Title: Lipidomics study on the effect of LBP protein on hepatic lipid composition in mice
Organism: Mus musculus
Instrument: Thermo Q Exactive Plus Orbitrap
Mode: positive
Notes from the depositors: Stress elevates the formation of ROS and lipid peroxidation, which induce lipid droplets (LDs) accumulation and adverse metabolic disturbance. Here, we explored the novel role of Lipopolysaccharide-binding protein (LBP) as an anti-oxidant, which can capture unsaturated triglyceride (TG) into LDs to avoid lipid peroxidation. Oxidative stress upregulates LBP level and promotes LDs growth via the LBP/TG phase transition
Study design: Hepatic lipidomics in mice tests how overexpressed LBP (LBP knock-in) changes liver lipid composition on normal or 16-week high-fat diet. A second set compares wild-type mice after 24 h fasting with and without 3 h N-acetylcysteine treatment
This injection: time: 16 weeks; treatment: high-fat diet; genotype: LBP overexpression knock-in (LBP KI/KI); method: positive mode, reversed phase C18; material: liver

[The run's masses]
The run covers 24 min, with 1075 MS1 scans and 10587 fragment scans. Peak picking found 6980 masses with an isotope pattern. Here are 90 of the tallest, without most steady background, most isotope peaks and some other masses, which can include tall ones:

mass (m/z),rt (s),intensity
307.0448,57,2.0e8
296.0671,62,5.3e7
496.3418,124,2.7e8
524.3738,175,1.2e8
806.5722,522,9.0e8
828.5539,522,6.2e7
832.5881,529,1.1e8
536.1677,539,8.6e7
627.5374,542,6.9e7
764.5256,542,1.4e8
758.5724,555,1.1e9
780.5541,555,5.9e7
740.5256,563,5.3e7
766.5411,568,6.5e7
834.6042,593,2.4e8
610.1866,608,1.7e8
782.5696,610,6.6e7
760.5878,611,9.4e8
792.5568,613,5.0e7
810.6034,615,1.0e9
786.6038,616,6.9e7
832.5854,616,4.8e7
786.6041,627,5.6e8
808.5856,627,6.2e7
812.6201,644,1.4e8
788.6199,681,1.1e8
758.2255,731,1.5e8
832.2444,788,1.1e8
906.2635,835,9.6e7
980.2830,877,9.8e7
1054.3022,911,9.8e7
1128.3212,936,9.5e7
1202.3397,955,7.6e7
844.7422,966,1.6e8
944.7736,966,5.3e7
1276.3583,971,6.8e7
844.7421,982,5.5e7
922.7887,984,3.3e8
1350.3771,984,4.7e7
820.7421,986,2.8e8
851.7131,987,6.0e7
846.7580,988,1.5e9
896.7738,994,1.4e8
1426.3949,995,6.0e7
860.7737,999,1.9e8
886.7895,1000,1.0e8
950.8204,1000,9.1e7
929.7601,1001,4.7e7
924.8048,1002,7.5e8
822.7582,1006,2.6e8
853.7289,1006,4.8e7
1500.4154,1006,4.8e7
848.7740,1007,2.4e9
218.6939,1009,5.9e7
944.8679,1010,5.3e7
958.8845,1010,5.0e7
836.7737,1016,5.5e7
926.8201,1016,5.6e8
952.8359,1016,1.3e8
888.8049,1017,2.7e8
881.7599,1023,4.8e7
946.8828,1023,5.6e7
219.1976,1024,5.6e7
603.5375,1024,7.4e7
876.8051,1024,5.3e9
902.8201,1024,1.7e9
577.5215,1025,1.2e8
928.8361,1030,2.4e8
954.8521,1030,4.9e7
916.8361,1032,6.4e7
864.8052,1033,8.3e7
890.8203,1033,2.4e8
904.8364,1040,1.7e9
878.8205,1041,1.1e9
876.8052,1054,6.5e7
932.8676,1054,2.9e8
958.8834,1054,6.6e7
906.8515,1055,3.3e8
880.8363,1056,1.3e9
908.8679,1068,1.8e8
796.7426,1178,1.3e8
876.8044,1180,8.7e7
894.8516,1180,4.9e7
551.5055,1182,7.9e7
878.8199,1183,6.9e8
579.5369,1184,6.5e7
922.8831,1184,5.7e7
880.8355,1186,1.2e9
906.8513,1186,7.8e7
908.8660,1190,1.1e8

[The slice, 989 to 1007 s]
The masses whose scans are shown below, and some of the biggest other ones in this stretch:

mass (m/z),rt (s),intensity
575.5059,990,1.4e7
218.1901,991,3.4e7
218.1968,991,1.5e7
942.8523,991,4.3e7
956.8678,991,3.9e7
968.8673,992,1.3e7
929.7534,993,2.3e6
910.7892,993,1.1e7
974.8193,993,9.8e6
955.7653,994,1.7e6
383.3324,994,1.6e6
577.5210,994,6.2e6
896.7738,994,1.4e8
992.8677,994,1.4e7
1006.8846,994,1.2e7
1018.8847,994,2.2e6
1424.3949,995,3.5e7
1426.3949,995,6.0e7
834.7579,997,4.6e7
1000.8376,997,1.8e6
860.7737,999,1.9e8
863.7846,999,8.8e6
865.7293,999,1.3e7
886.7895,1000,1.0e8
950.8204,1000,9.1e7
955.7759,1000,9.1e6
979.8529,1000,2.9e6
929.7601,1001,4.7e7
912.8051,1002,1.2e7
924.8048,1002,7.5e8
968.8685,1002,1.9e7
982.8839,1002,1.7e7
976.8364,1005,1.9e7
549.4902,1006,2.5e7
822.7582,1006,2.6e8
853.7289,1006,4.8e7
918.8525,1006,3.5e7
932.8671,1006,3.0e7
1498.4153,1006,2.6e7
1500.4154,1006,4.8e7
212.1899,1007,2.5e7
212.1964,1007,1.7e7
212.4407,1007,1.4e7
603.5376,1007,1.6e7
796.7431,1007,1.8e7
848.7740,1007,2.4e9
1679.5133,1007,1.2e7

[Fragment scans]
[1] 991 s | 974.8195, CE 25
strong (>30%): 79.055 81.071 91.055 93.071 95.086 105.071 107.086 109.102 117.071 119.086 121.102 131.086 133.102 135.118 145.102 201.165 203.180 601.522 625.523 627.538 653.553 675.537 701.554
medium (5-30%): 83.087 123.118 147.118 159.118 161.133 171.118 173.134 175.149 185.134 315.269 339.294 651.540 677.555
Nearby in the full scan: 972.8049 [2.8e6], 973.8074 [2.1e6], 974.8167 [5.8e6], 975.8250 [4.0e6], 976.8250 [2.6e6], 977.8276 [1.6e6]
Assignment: Ion formula C63H108NO6+; adduct and structure open. (p = 1.00). Class: Glycerolipids.
Peak assignments: 79.055: C6H7+ | 81.071: C6H9+ | 83.087: C6H11+ | 91.055: C7H7+ | 93.071: C7H9+ | 95.086: C7H11+ | 105.071: C8H9+ | 107.086: C8H11+ | 109.102: C8H13+ | 117.071: C9H9+ | 119.086: C9H11+ | 121.102: C9H13+ | 123.118: C9H15+ | 131.086: C10H11+ | 133.102: C10H13+ | 135.118: C10H15+ | 145.102: C11H13+ | 147.118: C11H15+ | 159.118: C12H15+ | 161.133: C12H17+ | 171.118: C13H15+ | 173.134: C13H17+ | 175.149: C13H19+ | 185.134: C14H17+ | 201.165: C15H21+ | 203.180: C15H23+ | 339.294: C24H37N+• | 601.522: C39H69O4+ | 625.523: C41H69O4+ | 627.538: C41H71O4+ | 651.540: C43H71O4+ | 677.555: C45H73O4+ | 701.554: C47H73O4+

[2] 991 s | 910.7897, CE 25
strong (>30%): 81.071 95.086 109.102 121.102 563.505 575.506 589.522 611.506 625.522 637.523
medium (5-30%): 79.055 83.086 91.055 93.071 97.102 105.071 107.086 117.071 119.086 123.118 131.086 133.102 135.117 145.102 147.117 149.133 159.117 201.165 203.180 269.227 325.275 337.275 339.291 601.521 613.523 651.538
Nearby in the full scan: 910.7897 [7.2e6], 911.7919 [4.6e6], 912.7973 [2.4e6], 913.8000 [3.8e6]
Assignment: [M+NH4]+ of TG 55:6, C58H100O6 (rule-based lipid annotation). Only the total of carbons and double bonds is known.
Peak assignments: 79.055: C6H7+ | 81.071: C6H9+ | 83.086: C6H11+ | 91.055: C7H7+ | 93.071: C7H9+ | 95.086: C7H11+ | 97.102: C7H13+ | 105.071: C8H9+ | 107.086: C8H11+ | 109.102: C8H13+ | 117.071: C9H9+ | 119.086: C9H11+ | 121.102: C9H13+ | 123.118: C9H15+ | 131.086: C10H11+ | 133.102: C10H13+ | 135.117: C10H15+ | 145.102: C11H13+ | 147.117: C11H15+ | 149.133: C11H17+ | 159.117: C12H15+ | 201.165: C15H21+ | 203.180: C15H23+ | 337.275: C21H37O3+ | 339.291: C21H39O3+ | 575.506: C37H67O4+ | 589.522: C38H69O4+ | 611.506: C40H67O4+ | 613.523: C40H69O4+ | 625.522: C41H69O4+ | 637.523: C42H69O4+ | 651.538: C43H71O4+

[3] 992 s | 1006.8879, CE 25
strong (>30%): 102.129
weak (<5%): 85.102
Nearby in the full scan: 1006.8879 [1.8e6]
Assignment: Best ion formula, uncertain: C65H116NO6+. (p = 0.76) Class: Glycerolipids.

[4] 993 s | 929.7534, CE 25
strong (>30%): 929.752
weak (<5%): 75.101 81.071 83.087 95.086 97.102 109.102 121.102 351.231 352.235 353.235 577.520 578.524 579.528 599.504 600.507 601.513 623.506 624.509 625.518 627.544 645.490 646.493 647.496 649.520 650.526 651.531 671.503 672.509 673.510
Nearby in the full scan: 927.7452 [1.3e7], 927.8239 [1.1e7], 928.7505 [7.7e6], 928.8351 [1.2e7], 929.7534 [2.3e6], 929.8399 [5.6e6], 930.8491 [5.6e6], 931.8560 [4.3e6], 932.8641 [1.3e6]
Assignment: Best ion formula, uncertain: C59H100NaO6+. The selected precursor is its M+2 isotope peak. The spectrum may be mixed.

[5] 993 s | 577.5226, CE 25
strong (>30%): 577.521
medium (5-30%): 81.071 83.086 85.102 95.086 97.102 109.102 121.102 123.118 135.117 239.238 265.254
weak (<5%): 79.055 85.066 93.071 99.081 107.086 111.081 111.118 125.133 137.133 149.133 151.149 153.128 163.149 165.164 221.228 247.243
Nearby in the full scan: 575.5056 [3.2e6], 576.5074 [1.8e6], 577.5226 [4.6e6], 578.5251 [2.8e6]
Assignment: Ion formula C37H69O4+; adduct and structure open. (p = 1.00). Class: Glycerolipids.
Peak assignments: 79.055: C6H7+ | 81.071: C6H9+ | 83.086: C6H11+ | 85.102: C6H13+ | 93.071: C7H9+ | 95.086: C7H11+ | 97.102: C7H13+ | 107.086: C8H11+ | 109.102: C8H13+ | 111.118: C8H15+ | 121.102: C9H13+ | 123.118: C9H15+ | 125.133: C9H17+ | 135.117: C10H15+ | 137.133: C10H17+ | 149.133: C11H17+ | 151.149: C11H19+ | 153.128: C10H17O+ | 163.149: C12H19+ | 165.164: C12H21+ | 221.228: C16H29+ | 247.243: C18H31+ | 577.521: precursor

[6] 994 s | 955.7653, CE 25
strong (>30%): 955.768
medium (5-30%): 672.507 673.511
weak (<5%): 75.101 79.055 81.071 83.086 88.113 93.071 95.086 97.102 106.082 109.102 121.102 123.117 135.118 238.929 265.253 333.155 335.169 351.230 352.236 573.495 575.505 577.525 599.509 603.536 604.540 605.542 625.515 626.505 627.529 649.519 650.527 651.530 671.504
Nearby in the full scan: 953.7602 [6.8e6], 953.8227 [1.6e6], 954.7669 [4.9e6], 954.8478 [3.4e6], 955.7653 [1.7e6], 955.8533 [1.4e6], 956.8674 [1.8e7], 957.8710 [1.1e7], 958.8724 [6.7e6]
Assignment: Ion formula C61H102NaO6+; adduct and structure open. The selected precursor is its M+2 isotope peak.

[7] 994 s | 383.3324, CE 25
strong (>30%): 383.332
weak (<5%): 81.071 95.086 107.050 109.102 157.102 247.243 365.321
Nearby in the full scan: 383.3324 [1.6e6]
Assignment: Tentatively 3,5-cholestadien-7-one, CC(C)CCCC(C)C1CCC2C3C(=O)C=C4C=CCCC4(C)C3CCC12C (C27H42O, [M+H]+). (p = 0.51). Class: Steroids and steroid derivatives.
Peak assignments: 81.071: C6H9+ | 95.086: C7H11+ | 107.050: C7H7O+ | 109.102: C8H13+ | 157.102: C12H13+ | 383.332: precursor
Ranked candidates: 3,5-cholestadien-7-one, CC(C)CCCC(C)C1CCC2C3C(=O)C=C4C=CCCC4(C)C3CCC12C as [M+H]+: 51% | CC(C)CCCC(C)C1CCC2C3=CC=C4CC(=O)CCC4(C)C3CCC21C as [M+H]+: 13% | 7-Oxocholesterol, CC(C)CCCC(C)C1CCC2C3C(=O)C=C4CC(O)CCC4(C)C3CCC12C as [M+H-H2O]+: 4% | CC(C)CCCC(C)C1CCC2C3C(C=O)=C4C=CCCC4(C)C3CCC12C as [M+H]+: 4% | none of these: 28%

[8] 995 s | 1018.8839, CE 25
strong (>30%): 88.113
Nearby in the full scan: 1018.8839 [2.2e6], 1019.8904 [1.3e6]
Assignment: Best ion formula, uncertain: C66H116NO6+. A better scan would help confirm this. (p = 0.82)

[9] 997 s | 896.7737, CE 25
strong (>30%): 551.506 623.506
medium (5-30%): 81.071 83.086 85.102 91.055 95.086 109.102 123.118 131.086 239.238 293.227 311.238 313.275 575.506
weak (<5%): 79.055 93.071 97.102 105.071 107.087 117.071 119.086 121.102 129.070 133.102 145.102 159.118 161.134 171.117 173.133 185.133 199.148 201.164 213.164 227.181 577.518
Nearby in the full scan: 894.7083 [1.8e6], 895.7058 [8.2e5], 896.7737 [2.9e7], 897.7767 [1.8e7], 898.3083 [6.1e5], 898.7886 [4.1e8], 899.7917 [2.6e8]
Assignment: Lipid: TG 54:6 (C57H98O6, [M+NH4]+). Only the total of carbons and double bonds is known.
Peak assignments: 79.055: C6H7+ | 81.071: C6H9+ | 83.086: C6H11+ | 85.102: C6H13+ | 91.055: C7H7+ | 93.071: C7H9+ | 95.086: C7H11+ | 97.102: C7H13+ | 105.071: C8H9+ | 109.102: C8H13+ | 117.071: C9H9+ | 119.086: C9H11+ | 121.102: C9H13+ | 123.118: C9H15+ | 131.086: C10H11+ | 133.102: C10H13+ | 145.102: C11H13+ | 159.118: C12H15+ | 171.117: C13H15+ | 239.238: C16H31O+ | 551.506: C35H67O4+ | 575.506: C37H67O4+ | 623.506: C41H67O4+

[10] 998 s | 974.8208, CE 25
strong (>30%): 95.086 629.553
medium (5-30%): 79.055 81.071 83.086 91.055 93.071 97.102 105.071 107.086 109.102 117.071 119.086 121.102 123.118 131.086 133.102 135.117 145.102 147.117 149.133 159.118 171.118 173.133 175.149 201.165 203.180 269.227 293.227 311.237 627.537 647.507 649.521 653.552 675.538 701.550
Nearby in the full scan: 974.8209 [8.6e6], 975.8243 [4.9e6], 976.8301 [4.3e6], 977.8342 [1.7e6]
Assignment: Best ion formula, uncertain: C63H108NO6+.
Peak assignments: 79.055: C6H7+ | 81.071: C6H9+ | 83.086: C6H11+ | 91.055: C7H7+ | 93.071: C7H9+ | 95.086: C7H11+ | 97.102: C7H13+ | 105.071: C8H9+ | 107.086: C8H11+ | 109.102: C8H13+ | 117.071: C9H9+ | 119.086: C9H11+ | 121.102: C9H13+ | 123.118: C9H15+ | 131.086: C10H11+ | 133.102: C10H13+ | 135.117: C10H15+ | 145.102: C11H13+ | 147.117: C11H15+ | 149.133: C11H17+ | 159.118: C12H15+ | 171.118: C13H15+ | 173.133: C13H17+ | 175.149: C13H19+ | 201.165: C15H21+ | 203.180: C15H23+ | 627.537: C41H71O4+ | 629.553: C41H73O4+ | 647.507: C43H67O4+ | 675.538: C45H71O4+

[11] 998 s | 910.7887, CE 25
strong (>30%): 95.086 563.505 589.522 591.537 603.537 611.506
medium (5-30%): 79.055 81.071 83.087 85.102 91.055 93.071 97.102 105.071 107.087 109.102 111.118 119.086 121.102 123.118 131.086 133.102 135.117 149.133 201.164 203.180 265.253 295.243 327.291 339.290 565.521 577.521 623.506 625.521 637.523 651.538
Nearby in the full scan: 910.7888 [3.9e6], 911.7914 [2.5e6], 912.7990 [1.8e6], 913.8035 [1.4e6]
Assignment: triacylglycerol; TG 55:6; C58H100O6; [M+NH4]+.
Peak assignments: 79.055: C6H7+ | 81.071: C6H9+ | 83.087: C6H11+ | 85.102: C6H13+ | 91.055: C7H7+ | 93.071: C7H9+ | 95.086: C7H11+ | 97.102: C7H13+ | 105.071: C8H9+ | 107.087: C8H11+ | 109.102: C8H13+ | 111.118: C8H15+ | 119.086: C9H11+ | 121.102: C9H13+ | 123.118: C9H15+ | 131.086: C10H11+ | 133.102: C10H13+ | 135.117: C10H15+ | 149.133: C11H17+ | 201.164: C15H21+ | 327.291: C20H39O3+ | 589.522: C38H69O4+ | 591.537: C38H71O4+ | 611.506: C40H67O4+ | 623.506: C41H67O4+ | 637.523: C42H69O4+ | 651.538: C43H71O4+

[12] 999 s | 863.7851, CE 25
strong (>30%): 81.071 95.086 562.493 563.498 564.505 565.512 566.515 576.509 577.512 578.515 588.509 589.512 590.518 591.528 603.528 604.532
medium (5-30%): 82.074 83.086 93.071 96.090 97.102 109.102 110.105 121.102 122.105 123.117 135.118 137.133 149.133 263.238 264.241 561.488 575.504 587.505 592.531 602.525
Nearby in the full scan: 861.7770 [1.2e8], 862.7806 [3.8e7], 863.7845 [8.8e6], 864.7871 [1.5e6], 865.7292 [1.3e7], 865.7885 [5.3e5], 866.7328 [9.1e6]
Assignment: Ion formula C53H103N2O6+; adduct and structure open. This ion alone may not settle the call. (p = 0.94).
Peak assignments: 81.071: C6H9+ | 83.086: C6H11+ | 93.071: C7H9+ | 95.086: C7H11+ | 97.102: C7H13+ | 109.102: C8H13+ | 121.102: C9H13+ | 123.117: C9H15+ | 135.118: C10H15+ | 137.133: C10H17+ | 149.133: C11H17+ | 561.488: C31H65N2O6+ | 564.505: C35H66NO4+ | 575.504: C32H67N2O6+ | 577.512: C36H67NO4+• | 587.505: C33H67N2O6+ | 589.512: C37H67NO4+• | 590.518: C37H68NO4+ | 591.528: C37H69NO4+• | 603.528: C38H69NO4+•

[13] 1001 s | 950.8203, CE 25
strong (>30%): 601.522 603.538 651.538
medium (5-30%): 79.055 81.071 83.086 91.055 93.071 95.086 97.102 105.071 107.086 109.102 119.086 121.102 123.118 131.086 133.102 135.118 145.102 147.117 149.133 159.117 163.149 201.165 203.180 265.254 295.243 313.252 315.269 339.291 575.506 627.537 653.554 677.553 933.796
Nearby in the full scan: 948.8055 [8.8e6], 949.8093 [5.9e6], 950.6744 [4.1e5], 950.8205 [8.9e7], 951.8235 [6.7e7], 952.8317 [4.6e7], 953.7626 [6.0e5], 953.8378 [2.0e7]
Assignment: Lipid: TG 58:7 (C61H104O6, [M+NH4]+).
Peak assignments: 79.055: C6H7+ | 81.071: C6H9+ | 83.086: C6H11+ | 91.055: C7H7+ | 93.071: C7H9+ | 95.086: C7H11+ | 97.102: C7H13+ | 105.071: C8H9+ | 107.086: C8H11+ | 109.102: C8H13+ | 119.086: C9H11+ | 121.102: C9H13+ | 123.118: C9H15+ | 131.086: C10H11+ | 133.102: C10H13+ | 135.118: C10H15+ | 145.102: C11H13+ | 147.117: C11H15+ | 149.133: C11H17+ | 159.117: C12H15+ | 163.149: C12H19+ | 201.165: C15H21+ | 203.180: C15H23+ | 265.254: C18H33O+ | 339.291: C21H39O3+ | 575.506: C37H67O4+ | 601.522: C39H69O4+ | 603.538: C39H71O4+ | 651.538: C43H71O4+ | 653.554: C43H73O4+ | 677.553: C45H73O4+ | 933.796: C61H105O6+ (NH3 lost)

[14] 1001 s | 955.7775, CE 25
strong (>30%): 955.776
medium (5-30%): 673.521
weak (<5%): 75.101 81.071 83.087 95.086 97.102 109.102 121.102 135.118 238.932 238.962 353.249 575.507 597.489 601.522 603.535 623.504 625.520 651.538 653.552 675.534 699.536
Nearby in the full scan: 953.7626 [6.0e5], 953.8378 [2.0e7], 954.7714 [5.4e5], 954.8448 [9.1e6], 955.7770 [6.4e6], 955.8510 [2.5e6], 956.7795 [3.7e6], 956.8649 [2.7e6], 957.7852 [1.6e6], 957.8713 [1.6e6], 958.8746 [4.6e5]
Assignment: Comes out with scan 13, and together they fit one molecule, C61H104O6, as [M+NH4]+ there and [M+Na]+ here. So this ion is probably C61H104NaO6+.
Peak assignments: 81.071: C6H9+ | 83.087: C6H11+ | 95.086: C7H11+ | 97.102: C7H13+ | 109.102: C8H13+ | 121.102: C9H13+ | 135.118: C10H15+ | 597.489: C37H66NaO4+ | 603.535: C37H72NaO4+ | 623.504: C39H68NaO4+ | 625.520: C39H70NaO4+ | 653.552: C41H74NaO4+ | 673.521: C43H70NaO4+ | 699.536: C45H72NaO4+ | 955.776: precursor

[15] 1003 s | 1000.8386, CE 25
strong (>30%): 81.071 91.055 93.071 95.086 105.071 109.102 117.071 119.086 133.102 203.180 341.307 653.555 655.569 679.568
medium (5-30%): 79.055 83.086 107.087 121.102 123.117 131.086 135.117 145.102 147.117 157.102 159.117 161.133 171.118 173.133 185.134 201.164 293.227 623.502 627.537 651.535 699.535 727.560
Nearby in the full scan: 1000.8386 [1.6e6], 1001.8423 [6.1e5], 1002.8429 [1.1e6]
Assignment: Best ion formula, uncertain: C65H110NO6+.
Peak assignments: 79.055: C6H7+ | 81.071: C6H9+ | 83.086: C6H11+ | 91.055: C7H7+ | 93.071: C7H9+ | 95.086: C7H11+ | 105.071: C8H9+ | 107.087: C8H11+ | 109.102: C8H13+ | 117.071: C9H9+ | 119.086: C9H11+ | 121.102: C9H13+ | 123.117: C9H15+ | 131.086: C10H11+ | 133.102: C10H13+ | 135.117: C10H15+ | 145.102: C11H13+ | 147.117: C11H15+ | 157.102: C12H13+ | 159.117: C12H15+ | 161.133: C12H17+ | 171.118: C13H15+ | 173.133: C13H17+ | 185.134: C14H17+ | 201.164: C15H21+ | 203.180: C15H23+ | 341.307: C21H41O3+ | 627.537: C41H71O4+ | 653.555: C43H73O4+ | 655.569: C43H75O4+ | 727.560: C48H73NO4+•

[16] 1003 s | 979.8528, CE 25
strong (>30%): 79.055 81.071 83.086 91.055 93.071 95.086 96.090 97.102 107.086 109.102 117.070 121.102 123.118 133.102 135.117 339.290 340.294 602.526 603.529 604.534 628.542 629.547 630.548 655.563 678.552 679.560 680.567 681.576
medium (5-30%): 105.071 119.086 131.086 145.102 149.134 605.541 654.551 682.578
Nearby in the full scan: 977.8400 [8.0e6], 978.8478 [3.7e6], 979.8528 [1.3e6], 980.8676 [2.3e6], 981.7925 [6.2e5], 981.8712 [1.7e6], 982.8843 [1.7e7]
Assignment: Ion formula C63H112NO6+; adduct and structure open. (p = 0.98) Class: Glycerolipids. The selected precursor is its M+1 isotope peak.

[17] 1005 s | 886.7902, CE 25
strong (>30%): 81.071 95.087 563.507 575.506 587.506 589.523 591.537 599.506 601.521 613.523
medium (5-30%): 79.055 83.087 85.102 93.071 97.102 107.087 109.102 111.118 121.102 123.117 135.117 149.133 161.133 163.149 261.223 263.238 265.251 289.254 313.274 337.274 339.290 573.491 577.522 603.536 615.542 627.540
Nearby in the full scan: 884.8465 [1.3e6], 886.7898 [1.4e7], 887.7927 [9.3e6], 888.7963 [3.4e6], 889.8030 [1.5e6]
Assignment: [M+NH4]+ of TG 53:4, C56H100O6 (rule-based lipid annotation).
Peak assignments: 79.055: C6H7+ | 81.071: C6H9+ | 83.087: C6H11+ | 85.102: C6H13+ | 93.071: C7H9+ | 95.087: C7H11+ | 97.102: C7H13+ | 107.087: C8H11+ | 109.102: C8H13+ | 111.118: C8H15+ | 121.102: C9H13+ | 123.117: C9H15+ | 135.117: C10H15+ | 149.133: C11H17+ | 161.133: C12H17+ | 163.149: C12H19+ | 261.223: C18H29O+ | 289.254: C20H33O+ | 563.507: C36H67O4+ | 573.491: C37H65O4+ | 575.506: C37H67O4+ | 577.522: C37H69O4+ | 587.506: C38H67O4+ | 589.523: C38H69O4+ | 591.537: C38H71O4+ | 599.506: C39H67O4+ | 613.523: C40H69O4+ | 615.542: C40H71O4+ | 627.540: C41H71O4+

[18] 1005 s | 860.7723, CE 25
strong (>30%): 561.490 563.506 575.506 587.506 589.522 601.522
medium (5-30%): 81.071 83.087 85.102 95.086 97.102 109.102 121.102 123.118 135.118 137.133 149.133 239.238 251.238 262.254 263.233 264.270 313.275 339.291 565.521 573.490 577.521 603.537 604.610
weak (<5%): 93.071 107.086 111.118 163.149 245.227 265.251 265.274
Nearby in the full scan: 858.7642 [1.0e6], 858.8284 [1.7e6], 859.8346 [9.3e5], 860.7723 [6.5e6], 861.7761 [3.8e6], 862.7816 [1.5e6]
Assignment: triacylglycerol; TG 51:3; C54H98O6; [M+NH4]+.
Peak assignments: 81.071: C6H9+ | 83.087: C6H11+ | 85.102: C6H13+ | 93.071: C7H9+ | 95.086: C7H11+ | 97.102: C7H13+ | 109.102: C8H13+ | 111.118: C8H15+ | 121.102: C9H13+ | 123.118: C9H15+ | 135.118: C10H15+ | 137.133: C10H17+ | 149.133: C11H17+ | 251.238: C17H31O+ | 264.270: C18H34N+ | 561.490: C36H65O4+ | 563.506: C36H67O4+ | 575.506: C37H67O4+ | 587.506: C38H67O4+ | 589.522: C38H69O4+ | 601.522: C39H69O4+ | 603.537: C39H71O4+ | 604.610: C40H78NO2+

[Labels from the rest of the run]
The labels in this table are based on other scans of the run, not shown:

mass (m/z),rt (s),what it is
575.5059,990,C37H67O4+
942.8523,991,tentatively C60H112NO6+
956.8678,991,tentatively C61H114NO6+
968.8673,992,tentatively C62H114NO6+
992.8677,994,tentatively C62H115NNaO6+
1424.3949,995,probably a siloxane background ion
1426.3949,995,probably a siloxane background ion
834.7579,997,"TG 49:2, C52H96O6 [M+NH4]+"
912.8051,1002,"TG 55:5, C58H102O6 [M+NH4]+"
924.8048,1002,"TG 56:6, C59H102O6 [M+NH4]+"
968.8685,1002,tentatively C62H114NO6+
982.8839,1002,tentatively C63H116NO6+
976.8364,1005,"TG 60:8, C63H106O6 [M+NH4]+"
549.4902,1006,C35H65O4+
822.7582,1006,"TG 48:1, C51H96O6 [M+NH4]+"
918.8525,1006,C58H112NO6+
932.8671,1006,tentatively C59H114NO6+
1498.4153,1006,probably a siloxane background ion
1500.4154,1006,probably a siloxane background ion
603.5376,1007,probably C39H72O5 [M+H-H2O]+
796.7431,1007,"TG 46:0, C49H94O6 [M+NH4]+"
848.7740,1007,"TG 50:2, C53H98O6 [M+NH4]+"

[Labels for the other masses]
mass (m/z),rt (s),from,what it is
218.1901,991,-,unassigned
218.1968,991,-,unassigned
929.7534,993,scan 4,perhaps an isotope peak of C59H100NaO6+
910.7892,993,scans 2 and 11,"TG 55:6, C58H100O6 [M+NH4]+"
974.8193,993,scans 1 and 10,C63H108NO6+
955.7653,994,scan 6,perhaps an isotope peak of C61H102NaO6+
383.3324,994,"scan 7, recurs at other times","tentatively 3,5-cholestadien-7-one, C27H42O [M+H]+ (perhaps background, or a peak's tail)"
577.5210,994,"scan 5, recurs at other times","C37H69O4+ (perhaps background, or a peak's tail)"
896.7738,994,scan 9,"TG 54:6, C57H98O6 [M+NH4]+"
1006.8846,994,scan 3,tentatively C65H116NO6+
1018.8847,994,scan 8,tentatively C66H116NO6+
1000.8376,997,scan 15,tentatively C65H110NO6+
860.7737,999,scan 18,"TG 51:3, C54H98O6 [M+NH4]+"
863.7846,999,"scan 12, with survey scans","probably an isotope peak of 860.7737, and not the ion that its scan alone suggests"
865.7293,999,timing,probably [M+Na]+ of the molecule that gives 860.7737 (TG 51:3)
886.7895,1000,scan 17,"TG 53:4, C56H100O6 [M+NH4]+"
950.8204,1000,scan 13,"TG 58:7, C61H104O6 [M+NH4]+"
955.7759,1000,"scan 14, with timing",probably [M+Na]+ of the molecule that gives 950.8204 (TG 58:7)
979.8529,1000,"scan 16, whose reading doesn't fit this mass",unassigned
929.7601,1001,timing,probably [M+Na]+ of the molecule that gives 924.8048 (TG 56:6)
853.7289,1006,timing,probably [M+Na]+ of the molecule that gives 848.7740 (TG 50:2)
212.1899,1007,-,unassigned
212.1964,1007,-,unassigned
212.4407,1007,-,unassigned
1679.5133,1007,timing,probably [2M+NH4]+ of the molecule that gives 848.7740 (TG 50:2)

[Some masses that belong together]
- At 999 s, 2 masses probably come from one molecule, TG 51:3 (C54H98O6): 860.7737 [M+NH4]+ and 865.7293 [M+Na]+.
- At 1000 s, 2 masses probably come from one molecule, TG 58:7 (C61H104O6): 950.8204 [M+NH4]+ and 955.7759 [M+Na]+.
- At 1002 s, 2 masses probably come from one molecule, TG 56:6 (C59H102O6): 924.8048 [M+NH4]+ and 929.7601 [M+Na]+.
- At 1007 s, 3 masses probably come from one molecule, TG 50:2 (C53H98O6): 848.7740 [M+NH4]+, 853.7289 [M+Na]+ and 1679.5133 [2M+NH4]+.